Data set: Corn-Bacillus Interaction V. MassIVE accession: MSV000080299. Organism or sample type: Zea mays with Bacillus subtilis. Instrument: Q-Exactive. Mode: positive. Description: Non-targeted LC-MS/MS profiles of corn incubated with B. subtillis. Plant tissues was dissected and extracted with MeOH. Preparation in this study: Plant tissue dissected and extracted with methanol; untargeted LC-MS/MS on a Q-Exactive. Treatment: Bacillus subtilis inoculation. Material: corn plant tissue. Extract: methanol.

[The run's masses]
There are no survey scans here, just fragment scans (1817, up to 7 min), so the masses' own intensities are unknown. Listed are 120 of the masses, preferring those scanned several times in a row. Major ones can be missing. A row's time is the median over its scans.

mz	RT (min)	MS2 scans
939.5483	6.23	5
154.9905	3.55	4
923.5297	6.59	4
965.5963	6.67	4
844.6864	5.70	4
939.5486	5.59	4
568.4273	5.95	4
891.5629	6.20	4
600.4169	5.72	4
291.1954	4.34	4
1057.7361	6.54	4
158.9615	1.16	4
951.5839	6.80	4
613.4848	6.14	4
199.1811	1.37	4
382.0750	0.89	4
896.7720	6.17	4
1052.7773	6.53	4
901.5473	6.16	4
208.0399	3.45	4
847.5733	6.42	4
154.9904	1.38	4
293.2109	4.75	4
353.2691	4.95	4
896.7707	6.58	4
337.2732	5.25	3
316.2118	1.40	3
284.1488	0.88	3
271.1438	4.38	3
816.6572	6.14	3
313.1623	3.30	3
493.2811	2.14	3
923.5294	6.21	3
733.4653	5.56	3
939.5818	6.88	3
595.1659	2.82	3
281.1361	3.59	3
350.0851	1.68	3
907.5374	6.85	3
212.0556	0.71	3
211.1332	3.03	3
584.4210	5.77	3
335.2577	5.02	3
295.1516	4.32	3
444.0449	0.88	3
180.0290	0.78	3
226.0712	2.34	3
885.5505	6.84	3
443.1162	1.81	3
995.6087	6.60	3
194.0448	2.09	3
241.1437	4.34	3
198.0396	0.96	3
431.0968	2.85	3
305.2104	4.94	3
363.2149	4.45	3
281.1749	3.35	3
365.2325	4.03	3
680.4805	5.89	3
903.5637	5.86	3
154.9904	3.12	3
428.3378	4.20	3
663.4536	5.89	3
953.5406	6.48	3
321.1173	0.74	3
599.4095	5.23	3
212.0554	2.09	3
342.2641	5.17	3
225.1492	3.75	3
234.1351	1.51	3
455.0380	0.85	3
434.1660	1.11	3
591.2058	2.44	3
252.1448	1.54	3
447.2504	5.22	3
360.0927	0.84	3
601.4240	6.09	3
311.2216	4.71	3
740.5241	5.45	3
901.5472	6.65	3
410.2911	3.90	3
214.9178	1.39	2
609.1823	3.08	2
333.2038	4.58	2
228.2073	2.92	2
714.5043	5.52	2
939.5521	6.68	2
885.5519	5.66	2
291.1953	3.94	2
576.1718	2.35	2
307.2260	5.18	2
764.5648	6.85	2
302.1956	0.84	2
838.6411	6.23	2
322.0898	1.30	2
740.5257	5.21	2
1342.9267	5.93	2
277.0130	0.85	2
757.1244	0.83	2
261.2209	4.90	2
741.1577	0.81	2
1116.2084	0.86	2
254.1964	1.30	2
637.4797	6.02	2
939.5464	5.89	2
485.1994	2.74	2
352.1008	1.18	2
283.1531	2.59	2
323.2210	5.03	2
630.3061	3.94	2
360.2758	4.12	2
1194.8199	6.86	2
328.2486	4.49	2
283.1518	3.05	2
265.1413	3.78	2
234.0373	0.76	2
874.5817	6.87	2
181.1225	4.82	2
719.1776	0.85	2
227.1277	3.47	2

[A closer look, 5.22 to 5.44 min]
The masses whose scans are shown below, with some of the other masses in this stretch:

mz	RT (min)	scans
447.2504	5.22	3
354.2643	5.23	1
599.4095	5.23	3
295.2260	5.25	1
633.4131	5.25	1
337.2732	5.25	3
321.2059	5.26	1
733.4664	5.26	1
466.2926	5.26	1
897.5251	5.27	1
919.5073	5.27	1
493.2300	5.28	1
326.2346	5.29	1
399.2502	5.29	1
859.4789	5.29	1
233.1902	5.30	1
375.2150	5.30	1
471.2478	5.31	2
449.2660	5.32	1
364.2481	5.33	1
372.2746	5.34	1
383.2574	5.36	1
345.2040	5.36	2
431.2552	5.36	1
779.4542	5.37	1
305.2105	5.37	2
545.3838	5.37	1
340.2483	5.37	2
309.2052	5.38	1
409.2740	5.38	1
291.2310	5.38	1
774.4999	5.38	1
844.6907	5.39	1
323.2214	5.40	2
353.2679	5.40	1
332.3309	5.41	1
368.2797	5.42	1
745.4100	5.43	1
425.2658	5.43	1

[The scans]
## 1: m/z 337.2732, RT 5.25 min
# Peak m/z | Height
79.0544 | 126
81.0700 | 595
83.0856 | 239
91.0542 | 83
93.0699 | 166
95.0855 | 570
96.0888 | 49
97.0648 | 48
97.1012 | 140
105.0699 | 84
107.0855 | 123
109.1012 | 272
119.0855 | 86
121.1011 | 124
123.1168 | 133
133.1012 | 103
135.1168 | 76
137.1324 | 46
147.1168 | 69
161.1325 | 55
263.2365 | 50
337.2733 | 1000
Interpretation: Tentatively the lipid MG 18:2 (C21H38O4, [M+H-H2O]+). Estimated probability 0.58.
Assigned peaks: m/z 79.0544 C6H7+ | m/z 81.0700 C6H9+ | m/z 83.0856 C6H11+ | m/z 91.0542 C7H7+ | m/z 93.0699 C7H9+ | m/z 95.0855 C7H11+ | m/z 97.0648 C6H9O+ | m/z 97.1012 C7H13+ | m/z 105.0699 C8H9+ | m/z 107.0855 C8H11+ | m/z 109.1012 C8H13+ | m/z 119.0855 C9H11+ | m/z 121.1011 C9H13+ | m/z 123.1168 C9H15+ | m/z 133.1012 C10H13+ | m/z 135.1168 C10H15+ | m/z 137.1324 C10H17+ | m/z 147.1168 C11H15+ (C10H22O3 lost) | m/z 161.1325 C12H17+ (C9H20O3 lost) | m/z 263.2365 C18H31O+ (C3H6O2 lost) | m/z 337.2733 C21H37O3+ (precursor)

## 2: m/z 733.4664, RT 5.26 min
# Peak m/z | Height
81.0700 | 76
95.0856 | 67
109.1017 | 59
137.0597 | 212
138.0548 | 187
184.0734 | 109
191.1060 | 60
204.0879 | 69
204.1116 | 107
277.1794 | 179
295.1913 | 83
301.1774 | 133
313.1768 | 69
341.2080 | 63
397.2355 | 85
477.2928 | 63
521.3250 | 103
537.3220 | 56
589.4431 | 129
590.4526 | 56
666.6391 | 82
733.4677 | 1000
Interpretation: Fragments with one fitting formula: 109.1017 C8H13+, 95.0856 C7H11+, 81.0700 C6H9+. No confident formula. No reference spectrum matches.

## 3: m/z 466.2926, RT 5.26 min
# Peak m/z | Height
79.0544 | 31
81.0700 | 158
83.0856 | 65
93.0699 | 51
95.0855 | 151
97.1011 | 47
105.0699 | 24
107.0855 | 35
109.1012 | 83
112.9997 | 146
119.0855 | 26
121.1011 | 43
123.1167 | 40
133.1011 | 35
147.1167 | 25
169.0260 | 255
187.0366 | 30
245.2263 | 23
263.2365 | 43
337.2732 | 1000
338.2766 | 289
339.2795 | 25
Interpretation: Tentatively CCCCCC=CCC=CCCCCCCCC(=O)OCC(O)COP(=O)(O)OC or a related isomer (C22H41O7P, [M+NH4]+). Estimated probability 0.52. Class: Glycerophospholipids.
Assigned peaks: m/z 81.0700 C6H9+ | m/z 83.0856 C6H11+ | m/z 93.0699 C7H9+ | m/z 95.0855 C7H11+ | m/z 97.1011 C7H13+ | m/z 109.1012 C8H13+ | m/z 112.9997 CH6O4P+ | m/z 121.1011 C9H13+ | m/z 123.1167 C9H15+ | m/z 169.0260 C4H10O5P+ | m/z 263.2365 C18H31O+ | m/z 337.2732 C21H37O3+

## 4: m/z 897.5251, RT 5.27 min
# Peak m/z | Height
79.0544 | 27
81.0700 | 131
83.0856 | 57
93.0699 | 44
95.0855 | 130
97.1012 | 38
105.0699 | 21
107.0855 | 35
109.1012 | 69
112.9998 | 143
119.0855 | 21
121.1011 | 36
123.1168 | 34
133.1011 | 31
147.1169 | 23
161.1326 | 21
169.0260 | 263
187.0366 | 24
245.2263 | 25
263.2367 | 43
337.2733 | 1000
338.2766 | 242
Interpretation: Comes out with scan 3, and together they fit one molecule, C22H41O7P, as [M+NH4]+ there and [2M+H]+ here. So this ion is probably C44H83O14P2+.
Assigned peaks: m/z 81.0700 C6H9+ | m/z 83.0856 C6H11+ | m/z 93.0699 C7H9+ | m/z 95.0855 C7H11+ | m/z 109.1012 C8H13+ | m/z 112.9998 CH6O4P+ | m/z 169.0260 C4H10O5P+ | m/z 263.2367 C18H31O+ | m/z 337.2733 C21H37O3+

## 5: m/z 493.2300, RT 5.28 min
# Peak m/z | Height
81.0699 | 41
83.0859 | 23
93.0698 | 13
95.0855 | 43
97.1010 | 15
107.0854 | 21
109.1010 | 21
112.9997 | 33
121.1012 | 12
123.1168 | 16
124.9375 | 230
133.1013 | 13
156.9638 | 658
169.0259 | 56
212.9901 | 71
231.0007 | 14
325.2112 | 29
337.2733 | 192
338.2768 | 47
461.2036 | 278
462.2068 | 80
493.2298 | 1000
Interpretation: Appears at about the same time as scan 3, and the two masses fit one molecule, C22H41O7P, as [M+NH4]+ there and [M+2Na-H]+ here. From this scan alone: Neutral losses: CH4O to 461.2036. Fragments with one fitting formula: 95.0855 C7H11+, 81.0699 C6H9+. No confident formula. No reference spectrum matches.

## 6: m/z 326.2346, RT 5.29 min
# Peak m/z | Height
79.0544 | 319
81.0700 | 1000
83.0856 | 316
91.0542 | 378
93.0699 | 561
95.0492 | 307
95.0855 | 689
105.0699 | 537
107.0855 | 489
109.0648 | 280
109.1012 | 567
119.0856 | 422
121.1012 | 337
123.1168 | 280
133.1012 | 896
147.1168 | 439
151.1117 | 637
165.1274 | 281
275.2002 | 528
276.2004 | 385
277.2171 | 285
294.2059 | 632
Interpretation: Fragments with one fitting formula: 165.1274 C11H17O+, 151.1117 C10H15O+, 147.1168 C11H15+, 133.1012 C10H13+, 123.1168 C9H15+, 121.1012 C9H13+, 119.0856 C9H11+, 109.1012 C8H13+, 109.0648 C7H9O+, 107.0855 C8H11+, 105.0699 C8H9+, 95.0855 C7H11+, 95.0492 C6H7O+, 93.0699 C7H9+, 91.0542 C7H7+, 83.0856 C6H11+, 81.0700 C6H9+, 79.0544 C6H7+. Commonly read as 91.0542 (benzyl or tropylium), though other structures fit. No confident formula. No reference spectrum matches.

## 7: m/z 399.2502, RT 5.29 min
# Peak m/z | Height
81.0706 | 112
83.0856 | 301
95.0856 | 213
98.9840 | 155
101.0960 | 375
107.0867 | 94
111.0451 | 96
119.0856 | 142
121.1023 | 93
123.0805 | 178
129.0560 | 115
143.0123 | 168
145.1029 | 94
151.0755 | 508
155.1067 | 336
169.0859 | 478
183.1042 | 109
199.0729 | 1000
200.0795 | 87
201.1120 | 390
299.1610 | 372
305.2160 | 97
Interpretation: [M+H]+ of C18H39O7P; best candidate, uncertain: Tri(butoxyethyl)phosphate, CCCCOCCOP(=O)(OCCOCCCC)OCCOCCCC. Estimated probability 0.67. Class: Organic phosphoric acids and derivatives. A better scan would help confirm this.
Assigned peaks: m/z 81.0706 C6H9+ | m/z 83.0856 C6H11+ | m/z 95.0856 C7H11+ | m/z 98.9840 H4O4P+ | m/z 101.0960 C6H13O+ | m/z 119.0856 C9H11+ | m/z 123.0805 C8H11O+ | m/z 151.0755 C9H11O2+ | m/z 155.1067 C9H15O2+ | m/z 169.0859 C9H13O3+ | m/z 199.0729 C6H16O5P+ | m/z 201.1120 C10H17O4+ | m/z 299.1610 C12H28O6P+ (C6H12O lost)
Candidates for C18H39O7P [M+H]+, with the chance of each: Tri(butoxyethyl)phosphate, CCCCOCCOP(=O)(OCCOCCCC)OCCOCCCC: 0.67 | tris(6-hydroxyhexyl) phosphate, O=P(OCCCCCCO)(OCCCCCCO)OCCCCCCO: 0.11 | tris[2-(2-methylpropoxy)ethyl] phosphate, CC(C)COCCOP(=O)(OCCOCC(C)C)OCCOCC(C)C: 0.03 | other: 0.19

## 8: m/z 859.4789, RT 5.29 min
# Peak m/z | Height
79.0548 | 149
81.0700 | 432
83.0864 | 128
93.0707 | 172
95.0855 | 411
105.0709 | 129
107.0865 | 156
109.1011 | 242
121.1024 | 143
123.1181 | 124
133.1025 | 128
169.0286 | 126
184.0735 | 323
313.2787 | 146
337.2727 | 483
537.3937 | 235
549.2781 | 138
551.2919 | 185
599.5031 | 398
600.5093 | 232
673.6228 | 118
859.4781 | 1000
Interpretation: Fragments with one fitting formula: 109.1011 C8H13+, 95.0855 C7H11+, 93.0707 C7H9+, 81.0700 C6H9+, 79.0548 C6H7+. No confident formula. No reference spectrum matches.

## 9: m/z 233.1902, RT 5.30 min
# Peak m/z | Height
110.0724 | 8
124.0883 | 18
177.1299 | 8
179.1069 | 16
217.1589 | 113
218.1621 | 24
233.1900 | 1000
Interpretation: Ion formula probably C16H25O+. Estimated probability 0.52.
Assigned peaks: m/z 217.1589 C15H21O+ (CH4 lost) | m/z 233.1900 C16H25O+ (precursor)
Candidates for C16H24O [M+H]+, with the chance of each: 1-(3,5-ditert-butylphenyl)ethanone, CC(=O)c1cc(C(C)(C)C)cc(C(C)(C)C)c1: 0.16 | other: 0.84

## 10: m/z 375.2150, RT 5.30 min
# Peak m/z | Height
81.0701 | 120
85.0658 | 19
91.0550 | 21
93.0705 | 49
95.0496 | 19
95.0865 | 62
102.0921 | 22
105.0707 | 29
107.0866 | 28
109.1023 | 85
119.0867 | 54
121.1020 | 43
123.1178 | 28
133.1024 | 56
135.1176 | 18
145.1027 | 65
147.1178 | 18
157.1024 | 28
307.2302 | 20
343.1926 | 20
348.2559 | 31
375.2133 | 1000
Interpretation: C20H32NaO5+; most likely C20H32O5 as [M+Na]+. No structure assigned.

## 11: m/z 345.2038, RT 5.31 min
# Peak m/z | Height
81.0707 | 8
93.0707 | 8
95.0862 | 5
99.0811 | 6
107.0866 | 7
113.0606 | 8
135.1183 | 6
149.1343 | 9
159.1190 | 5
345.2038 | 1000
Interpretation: Composition C19H30NaO4+; not identified further. A better scan would help confirm this. Estimated probability 0.95.
Assigned peaks: m/z 81.0707 C6H9+ | m/z 93.0707 C7H9+ | m/z 95.0862 C7H11+ | m/z 99.0811 C6H11O+ | m/z 113.0606 C6H9O2+ | m/z 345.2038 C19H30NaO4+ (precursor)
Candidates for C19H30O4 [M+Na]+, with the chance of each: Rapanone, CCCCCCCCCCCCCC1=C(O)C(=O)C=C(O)C1=O: 0.33 | 2-dodecyl-4,6-dihydroxybenzoic acid, CCCCCCCCCCCCc1cc(O)cc(O)c1C(=O)O: 0.03 | other: 0.64

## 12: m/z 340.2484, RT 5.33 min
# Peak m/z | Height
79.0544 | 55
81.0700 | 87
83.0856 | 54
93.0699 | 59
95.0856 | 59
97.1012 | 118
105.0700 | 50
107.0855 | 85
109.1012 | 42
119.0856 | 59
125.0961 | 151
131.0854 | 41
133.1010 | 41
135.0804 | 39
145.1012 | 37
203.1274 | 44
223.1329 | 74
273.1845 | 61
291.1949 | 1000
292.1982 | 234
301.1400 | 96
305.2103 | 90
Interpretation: Tentatively the lipid FA 18:4;O2 methyl ester (C19H30O4, [M+NH4]+). Estimated probability 0.56.
Assigned peaks: m/z 79.0544 C6H7+ | m/z 81.0700 C6H9+ | m/z 83.0856 C6H11+ | m/z 93.0699 C7H9+ | m/z 95.0856 C7H11+ | m/z 97.1012 C7H13+ | m/z 105.0700 C8H9+ | m/z 107.0855 C8H11+ | m/z 109.1012 C8H13+ | m/z 119.0856 C9H11+ | m/z 125.0961 C8H13O+ | m/z 131.0854 C10H11+ | m/z 133.1010 C10H13+ | m/z 203.1274 C10H19O4+ (C9H15N lost) | m/z 223.1329 C13H19O3+ (C6H15NO lost) | m/z 273.1845 C18H25O2+ | m/z 291.1949 C18H27O3+ | m/z 305.2103 C19H29O3+ (H2O + NH3 lost)

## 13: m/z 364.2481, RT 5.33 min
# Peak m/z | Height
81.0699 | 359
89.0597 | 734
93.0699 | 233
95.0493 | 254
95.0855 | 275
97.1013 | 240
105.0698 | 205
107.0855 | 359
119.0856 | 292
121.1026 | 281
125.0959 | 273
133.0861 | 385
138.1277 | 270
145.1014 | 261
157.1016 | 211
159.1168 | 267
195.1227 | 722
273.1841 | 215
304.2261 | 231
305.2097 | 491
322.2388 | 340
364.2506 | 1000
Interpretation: Neutral losses: C2H4O2 to 304.2261, C3H9NO2 to 273.1841. Fragments with one fitting formula: 159.1168 C12H15+, 157.1016 C12H13+, 145.1014 C11H13+, 138.1277 C9H16N+, 133.0861 C6H13O3+, 119.0856 C9H11+, 107.0855 C8H11+, 105.0698 C8H9+, 97.1013 C7H13+, 95.0855 C7H11+, 95.0493 C6H7O+, 93.0699 C7H9+, 89.0597 C4H9O2+, 81.0699 C6H9+. Commonly read as 133.0861 (polyethylene glycol unit), 89.0597 (polyethylene glycol unit), though other structures fit. No confident formula. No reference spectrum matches.

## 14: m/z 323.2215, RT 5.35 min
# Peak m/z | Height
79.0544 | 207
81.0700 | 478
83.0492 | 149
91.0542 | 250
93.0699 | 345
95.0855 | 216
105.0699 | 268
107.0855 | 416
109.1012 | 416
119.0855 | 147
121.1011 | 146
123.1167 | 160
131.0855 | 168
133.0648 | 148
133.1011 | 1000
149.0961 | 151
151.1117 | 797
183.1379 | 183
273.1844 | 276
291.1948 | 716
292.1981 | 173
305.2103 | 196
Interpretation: Appears at about the same time as scan 12, and the two masses fit one molecule, C19H30O4, as [M+NH4]+ there and [M+H]+ here. Tentatively the lipid FA 18:4;O2 methyl ester (C19H30O4, [M+H]+). Estimated probability 0.51.
Assigned peaks: m/z 79.0544 C6H7+ | m/z 81.0700 C6H9+ | m/z 83.0492 C5H7O+ | m/z 91.0542 C7H7+ | m/z 93.0699 C7H9+ | m/z 95.0855 C7H11+ | m/z 105.0699 C8H9+ | m/z 107.0855 C8H11+ | m/z 109.1012 C8H13+ | m/z 119.0855 C9H11+ | m/z 121.1011 C9H13+ | m/z 123.1167 C9H15+ | m/z 131.0855 C10H11+ (C9H20O4 lost) | m/z 133.0648 C9H9O+ (C10H22O3 lost) | m/z 133.1011 C10H13+ (C9H18O4 lost) | m/z 149.0961 C10H13O+ (C9H18O3 lost) | m/z 151.1117 C10H15O+ (C9H16O3 lost) | m/z 183.1379 C11H19O2+ (C8H12O2 lost) | m/z 273.1844 C18H25O2+ | m/z 291.1948 C18H27O3+ (CH4O lost) | m/z 305.2103 C19H29O3+ (H2O lost)

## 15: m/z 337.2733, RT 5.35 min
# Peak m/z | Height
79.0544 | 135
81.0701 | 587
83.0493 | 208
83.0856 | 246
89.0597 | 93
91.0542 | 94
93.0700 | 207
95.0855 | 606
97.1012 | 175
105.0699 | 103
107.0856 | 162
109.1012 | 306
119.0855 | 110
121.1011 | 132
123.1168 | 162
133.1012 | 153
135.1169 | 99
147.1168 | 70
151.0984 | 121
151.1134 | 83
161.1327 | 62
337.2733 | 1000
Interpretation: Tentatively the lipid MG 18:2 (C21H38O4, [M+H-H2O]+). Estimated probability 0.58.
Assigned peaks: m/z 79.0544 C6H7+ | m/z 81.0701 C6H9+ | m/z 83.0493 C5H7O+ | m/z 83.0856 C6H11+ | m/z 91.0542 C7H7+ | m/z 93.0700 C7H9+ | m/z 95.0855 C7H11+ | m/z 97.1012 C7H13+ | m/z 105.0699 C8H9+ | m/z 107.0856 C8H11+ | m/z 109.1012 C8H13+ | m/z 119.0855 C9H11+ | m/z 121.1011 C9H13+ | m/z 123.1168 C9H15+ | m/z 133.1012 C10H13+ | m/z 135.1169 C10H15+ | m/z 147.1168 C11H15+ (C10H22O3 lost) | m/z 161.1327 C12H17+ (C9H20O3 lost) | m/z 337.2733 C21H37O3+ (precursor)

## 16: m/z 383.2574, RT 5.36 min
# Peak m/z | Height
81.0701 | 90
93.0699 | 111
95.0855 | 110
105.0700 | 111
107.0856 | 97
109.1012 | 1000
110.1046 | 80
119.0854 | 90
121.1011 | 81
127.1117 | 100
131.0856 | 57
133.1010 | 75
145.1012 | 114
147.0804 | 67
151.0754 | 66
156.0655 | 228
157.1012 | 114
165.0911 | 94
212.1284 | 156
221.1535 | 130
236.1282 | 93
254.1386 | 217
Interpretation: C25H35O3+; most likely C25H34O3 as [M+H]+. No structure assigned. Estimated probability 0.90.
Assigned peaks: m/z 81.0701 C6H9+ | m/z 93.0699 C7H9+ | m/z 95.0855 C7H11+ | m/z 105.0700 C8H9+ | m/z 107.0856 C8H11+ | m/z 109.1012 C8H13+ | m/z 119.0854 C9H11+ | m/z 121.1011 C9H13+ | m/z 127.1117 C8H15O+ | m/z 131.0856 C10H11+ | m/z 133.1010 C10H13+ | m/z 145.1012 C11H13+ | m/z 147.0804 C10H11O+ | m/z 151.0754 C9H11O2+ | m/z 157.1012 C12H13+ | m/z 165.0911 C10H13O2+ | m/z 221.1535 C14H21O2+ (C11H14O lost)

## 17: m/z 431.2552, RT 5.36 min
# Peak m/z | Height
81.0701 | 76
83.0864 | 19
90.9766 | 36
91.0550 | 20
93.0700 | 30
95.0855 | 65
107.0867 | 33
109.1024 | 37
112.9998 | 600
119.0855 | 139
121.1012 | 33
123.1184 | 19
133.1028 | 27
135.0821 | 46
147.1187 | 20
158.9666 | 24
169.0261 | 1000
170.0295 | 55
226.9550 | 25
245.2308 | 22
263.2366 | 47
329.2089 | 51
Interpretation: Ion formula probably C22H40O6P+. This ion alone may not settle the call. Estimated probability 0.65.
Assigned peaks: m/z 81.0701 C6H9+ | m/z 95.0855 C7H11+ | m/z 112.9998 CH6O4P+ | m/z 119.0855 C9H11+ | m/z 169.0261 C4H10O5P+ | m/z 263.2366 C18H31O+ (C4H9O5P lost) | m/z 329.2089 C14H34O6P+ (C8H6 lost)

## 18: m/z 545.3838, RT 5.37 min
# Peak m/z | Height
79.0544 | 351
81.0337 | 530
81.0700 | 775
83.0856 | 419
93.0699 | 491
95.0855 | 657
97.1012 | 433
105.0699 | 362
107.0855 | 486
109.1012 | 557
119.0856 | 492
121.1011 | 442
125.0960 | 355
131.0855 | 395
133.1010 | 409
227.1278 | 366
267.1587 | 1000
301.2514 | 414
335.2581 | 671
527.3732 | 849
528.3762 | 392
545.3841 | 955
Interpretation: Ion formula probably C33H53O6+. Estimated probability 0.79.
Assigned peaks: m/z 79.0544 C6H7+ | m/z 81.0337 C5H5O+ | m/z 81.0700 C6H9+ | m/z 83.0856 C6H11+ | m/z 93.0699 C7H9+ | m/z 95.0855 C7H11+ | m/z 97.1012 C7H13+ | m/z 105.0699 C8H9+ | m/z 107.0855 C8H11+ | m/z 109.1012 C8H13+ | m/z 119.0856 C9H11+ | m/z 121.1011 C9H13+ | m/z 125.0960 C8H13O+ | m/z 131.0855 C10H11+ | m/z 133.1010 C10H13+ | m/z 227.1278 C12H19O4+ | m/z 267.1587 C15H23O4+ | m/z 301.2514 C21H33O+ | m/z 335.2581 C21H35O3+ | m/z 527.3732 C33H51O5+ (H2O lost) | m/z 545.3841 C33H53O6+ (precursor)

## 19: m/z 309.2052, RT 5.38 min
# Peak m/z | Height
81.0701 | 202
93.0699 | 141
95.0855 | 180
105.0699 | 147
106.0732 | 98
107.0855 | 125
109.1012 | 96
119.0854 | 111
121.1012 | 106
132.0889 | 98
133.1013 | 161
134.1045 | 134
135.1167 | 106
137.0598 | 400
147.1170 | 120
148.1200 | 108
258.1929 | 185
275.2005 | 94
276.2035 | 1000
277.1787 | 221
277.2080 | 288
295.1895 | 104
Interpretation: C18H29O4+; most likely C18H28O4 as [M+H]+. No structure assigned. A better scan would help confirm this. Estimated probability 0.73.
Assigned peaks: m/z 81.0701 C6H9+ | m/z 93.0699 C7H9+ | m/z 95.0855 C7H11+ | m/z 105.0699 C8H9+ | m/z 107.0855 C8H11+ | m/z 109.1012 C8H13+ | m/z 119.0854 C9H11+ (C9H18O4 lost) | m/z 121.1012 C9H13+ (C9H16O4 lost) | m/z 133.1013 C10H13+ (C8H16O4 lost) | m/z 135.1167 C10H15+ (C8H14O4 lost) | m/z 137.0598 C8H9O2+ (C10H20O2 lost) | m/z 147.1170 C11H15+ (C7H14O4 lost) | m/z 277.1787 C17H25O3+ (CH4O lost) | m/z 295.1895 C17H27O4+ (CH2 lost)

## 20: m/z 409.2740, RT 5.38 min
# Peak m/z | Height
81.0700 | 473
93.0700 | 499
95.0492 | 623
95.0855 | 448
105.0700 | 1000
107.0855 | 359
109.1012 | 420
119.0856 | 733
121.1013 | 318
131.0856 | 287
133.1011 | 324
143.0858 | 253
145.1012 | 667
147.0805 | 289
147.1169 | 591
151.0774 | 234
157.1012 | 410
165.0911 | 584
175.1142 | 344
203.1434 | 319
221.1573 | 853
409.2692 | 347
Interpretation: C27H37O3+; most likely C27H36O3 as [M+H]+. No structure assigned. Estimated probability 0.81. Class: Prenol lipids.
Assigned peaks: m/z 81.0700 C6H9+ | m/z 93.0700 C7H9+ | m/z 95.0492 C6H7O+ | m/z 95.0855 C7H11+ | m/z 105.0700 C8H9+ | m/z 107.0855 C8H11+ | m/z 109.1012 C8H13+ | m/z 119.0856 C9H11+ | m/z 121.1013 C9H13+ | m/z 131.0856 C10H11+ | m/z 133.1011 C10H13+ | m/z 143.0858 C11H11+ | m/z 145.1012 C11H13+ | m/z 147.0805 C10H11O+ | m/z 147.1169 C11H15+ | m/z 157.1012 C12H13+ | m/z 165.0911 C10H13O2+ | m/z 203.1434 C14H19O+ | m/z 409.2692 C27H37O3+ (precursor)
Candidates for C27H36O3 [M+H]+, with the chance of each: Apo-10'-violaxanthal, CC(C=CC=O)=CC=CC=C(C)C=CC=C(C)C=CC12OC1(C)CC(O)CC2(C)C: 0.23 | CC(C=CC=O)=CC=CC=C(C)C=CC=C(C)C1C=C2C(C)(C)CC(O)CC2(C)O1 (in silico): 0.05 | CC(=O)CCCC(C)(C)C(=O)C=CC(C)=CC=CC(C)=CC=CC=C(C)C=CC=O: 0.03 | other: 0.69

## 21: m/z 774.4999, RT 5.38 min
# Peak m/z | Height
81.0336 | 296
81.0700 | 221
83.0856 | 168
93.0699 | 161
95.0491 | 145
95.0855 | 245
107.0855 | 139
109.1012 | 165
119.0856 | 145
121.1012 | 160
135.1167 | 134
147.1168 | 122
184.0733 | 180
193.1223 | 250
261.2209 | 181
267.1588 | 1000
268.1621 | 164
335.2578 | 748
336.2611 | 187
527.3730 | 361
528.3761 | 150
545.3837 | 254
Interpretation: C40H72NO13+; most likely C40H68O13 as [M+NH4]+. No structure assigned. This ion alone may not settle the call. Estimated probability 0.72.
Assigned peaks: m/z 81.0336 C5H5O+ | m/z 81.0700 C6H9+ | m/z 83.0856 C6H11+ | m/z 93.0699 C7H9+ | m/z 95.0491 C6H7O+ | m/z 95.0855 C7H11+ | m/z 107.0855 C8H11+ | m/z 109.1012 C8H13+ | m/z 119.0856 C9H11+ | m/z 121.1012 C9H13+ | m/z 135.1167 C10H15+ | m/z 147.1168 C11H15+ | m/z 193.1223 C12H17O2+ | m/z 261.2209 C18H29O+ | m/z 267.1588 C15H23O4+ | m/z 335.2578 C21H35O3+

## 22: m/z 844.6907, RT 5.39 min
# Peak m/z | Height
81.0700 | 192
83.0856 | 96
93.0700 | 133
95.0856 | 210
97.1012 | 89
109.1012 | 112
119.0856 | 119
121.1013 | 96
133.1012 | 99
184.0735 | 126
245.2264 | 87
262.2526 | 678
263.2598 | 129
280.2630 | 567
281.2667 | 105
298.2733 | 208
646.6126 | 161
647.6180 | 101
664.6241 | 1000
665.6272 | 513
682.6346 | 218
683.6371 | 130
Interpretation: Tentatively the lipid HexCer 42:1;O4 (C48H93NO10, [M+H]+). Estimated probability 0.61.
Assigned peaks: m/z 81.0700 C6H9+ | m/z 83.0856 C6H11+ | m/z 93.0700 C7H9+ | m/z 95.0856 C7H11+ | m/z 97.1012 C7H13+ | m/z 109.1012 C8H13+ | m/z 119.0856 C9H11+ | m/z 121.1013 C9H13+ | m/z 133.1012 C10H13+ | m/z 245.2264 C18H29+ | m/z 262.2526 C18H32N+ | m/z 280.2630 C18H34NO+ | m/z 298.2733 C18H36NO2+ | m/z 646.6126 C42H80NO3+ (C6H14O7 lost) | m/z 664.6241 C42H82NO4+ (C6H12O6 lost) | m/z 682.6346 C42H84NO5+ (C6H10O5 lost) | m/z 683.6371 C46H83O3+

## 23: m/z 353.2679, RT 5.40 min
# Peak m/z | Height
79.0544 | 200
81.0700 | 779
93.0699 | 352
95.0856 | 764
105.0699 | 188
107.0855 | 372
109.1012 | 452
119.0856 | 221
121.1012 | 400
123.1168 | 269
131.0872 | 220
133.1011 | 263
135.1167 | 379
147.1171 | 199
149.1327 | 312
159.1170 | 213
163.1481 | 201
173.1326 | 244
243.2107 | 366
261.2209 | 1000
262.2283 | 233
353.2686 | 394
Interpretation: Tentatively the lipid MG 18:3 (C21H36O4, [M+H]+). Estimated probability 0.56.
Assigned peaks: m/z 79.0544 C6H7+ | m/z 81.0700 C6H9+ | m/z 93.0699 C7H9+ | m/z 95.0856 C7H11+ | m/z 105.0699 C8H9+ | m/z 107.0855 C8H11+ | m/z 109.1012 C8H13+ | m/z 119.0856 C9H11+ | m/z 121.1012 C9H13+ | m/z 123.1168 C9H15+ | m/z 133.1011 C10H13+ | m/z 135.1167 C10H15+ | m/z 147.1171 C11H15+ | m/z 149.1327 C11H17+ | m/z 159.1170 C12H15+ | m/z 163.1481 C12H19+ (C9H18O4 lost) | m/z 173.1326 C13H17+ | m/z 243.2107 C18H27+ | m/z 261.2209 C18H29O+ (C3H8O3 lost) | m/z 262.2283 C18H30O+• | m/z 353.2686 C21H37O4+ (precursor)

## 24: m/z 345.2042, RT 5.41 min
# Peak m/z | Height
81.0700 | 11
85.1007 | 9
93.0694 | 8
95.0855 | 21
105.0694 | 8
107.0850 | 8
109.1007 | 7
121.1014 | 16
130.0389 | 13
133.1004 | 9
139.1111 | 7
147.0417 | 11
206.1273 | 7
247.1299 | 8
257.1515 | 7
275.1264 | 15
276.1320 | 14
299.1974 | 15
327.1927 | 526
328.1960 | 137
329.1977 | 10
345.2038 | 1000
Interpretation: Comes out with scan 12, and the two masses fit one molecule, C19H30O4, as [M+NH4]+ there and [M+Na]+ here. So this ion is probably C19H30NaO4+.
Assigned peaks: m/z 327.1927 C19H28NaO3+ (H2O lost) | m/z 345.2038 C19H30NaO4+ (precursor)

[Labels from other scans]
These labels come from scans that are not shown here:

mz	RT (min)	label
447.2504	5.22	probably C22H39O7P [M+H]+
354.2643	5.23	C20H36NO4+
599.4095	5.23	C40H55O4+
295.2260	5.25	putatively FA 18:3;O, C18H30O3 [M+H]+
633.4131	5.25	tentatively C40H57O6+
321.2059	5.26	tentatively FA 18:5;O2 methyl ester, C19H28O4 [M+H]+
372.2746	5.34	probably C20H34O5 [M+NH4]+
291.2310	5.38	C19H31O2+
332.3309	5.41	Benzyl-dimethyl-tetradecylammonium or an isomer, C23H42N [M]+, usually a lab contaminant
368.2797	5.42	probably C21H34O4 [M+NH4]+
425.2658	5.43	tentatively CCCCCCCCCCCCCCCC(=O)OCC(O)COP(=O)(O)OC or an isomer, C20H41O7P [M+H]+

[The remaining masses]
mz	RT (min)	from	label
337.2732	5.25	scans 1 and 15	tentatively MG 18:2, C21H38O4 [M+H-H2O]+
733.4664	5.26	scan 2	no label
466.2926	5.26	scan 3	tentatively CCCCCC=CCC=CCCCCCCCC(=O)OCC(O)COP(=O)(O)OC or an isomer, C22H41O7P [M+NH4]+
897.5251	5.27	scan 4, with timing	probably [2M+H]+ of the molecule that gives 466.2926 (tentatively CCCCCC=CCC=CCCCCCCCC(=O)OCC(O)COP(=O)(O)OC or an isomer)
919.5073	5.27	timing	probably [2M+Na]+ of the molecule that gives 466.2926 (tentatively CCCCCC=CCC=CCCCCCCCC(=O)OCC(O)COP(=O)(O)OC or an isomer)
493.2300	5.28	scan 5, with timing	probably [M+2Na-H]+ of the molecule that gives 466.2926 (tentatively CCCCCC=CCC=CCCCCCCCC(=O)OCC(O)COP(=O)(O)OC or an isomer)
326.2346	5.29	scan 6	no label
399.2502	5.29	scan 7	tentatively Tri(butoxyethyl)phosphate, C18H39O7P [M+H]+, usually a lab contaminant
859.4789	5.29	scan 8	no label
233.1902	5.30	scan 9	tentatively C16H25O+
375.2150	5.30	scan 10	probably C20H32O5 [M+Na]+
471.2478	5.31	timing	probably [M+Na]+ of the molecule that gives 466.2926 (tentatively CCCCCC=CCC=CCCCCCCCC(=O)OCC(O)COP(=O)(O)OC or an isomer)
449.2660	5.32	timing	probably [M+H]+ of the molecule that gives 466.2926 (tentatively CCCCCC=CCC=CCCCCCCCC(=O)OCC(O)COP(=O)(O)OC or an isomer)
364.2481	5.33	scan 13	no label
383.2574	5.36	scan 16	probably C25H34O3 [M+H]+
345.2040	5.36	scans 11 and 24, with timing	probably [M+Na]+ of the molecule that gives 323.2214 (tentatively FA 18:4;O2 methyl ester)
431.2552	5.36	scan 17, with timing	tentatively C22H40O6P+, though it may just be [M+Na]+ of the molecule that gives 409.2740 (C27H36O3)
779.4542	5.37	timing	probably [M+Na]+ of the molecule that gives 774.4999 (C40H68O13)
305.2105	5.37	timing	probably [M+H-H2O]+ of the molecule that gives 323.2214 (tentatively FA 18:4;O2 methyl ester)
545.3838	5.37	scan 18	tentatively C33H53O6+
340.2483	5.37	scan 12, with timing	probably [M+NH4]+ of the molecule that gives 323.2214 (tentatively FA 18:4;O2 methyl ester)
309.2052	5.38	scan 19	probably C18H28O4 [M+H]+
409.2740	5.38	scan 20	probably C27H36O3 [M+H]+
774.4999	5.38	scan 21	probably C40H68O13 [M+NH4]+
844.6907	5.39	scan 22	tentatively HexCer 42:1;O4, C48H93NO10 [M+H]+
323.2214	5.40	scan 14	tentatively FA 18:4;O2 methyl ester, C19H30O4 [M+H]+
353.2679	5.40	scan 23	tentatively MG 18:3, C21H36O4 [M+H]+
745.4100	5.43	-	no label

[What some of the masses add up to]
- At 5.26 min, 6 masses probably come from one molecule, tentatively CCCCCC=CCC=CCCCCCCCC(=O)OCC(O)COP(=O)(O)OC or an isomer (C22H41O7P): 466.2926 [M+NH4]+, 449.2660 [M+H]+, 471.2478 [M+Na]+, 493.2300 [M+2Na-H]+, 897.5251 [2M+H]+ and 919.5073 [2M+Na]+.
- At 5.38 min, 2 masses probably come from one molecule, C40H68O13: 774.4999 [M+NH4]+ and 779.4542 [M+Na]+.
- At 5.40 min, 4 masses probably come from one molecule, tentatively FA 18:4;O2 methyl ester (C19H30O4): 323.2214 [M+H]+, 345.2040 [M+Na]+, 340.2483 [M+NH4]+ and 305.2105 [M+H-H2O]+.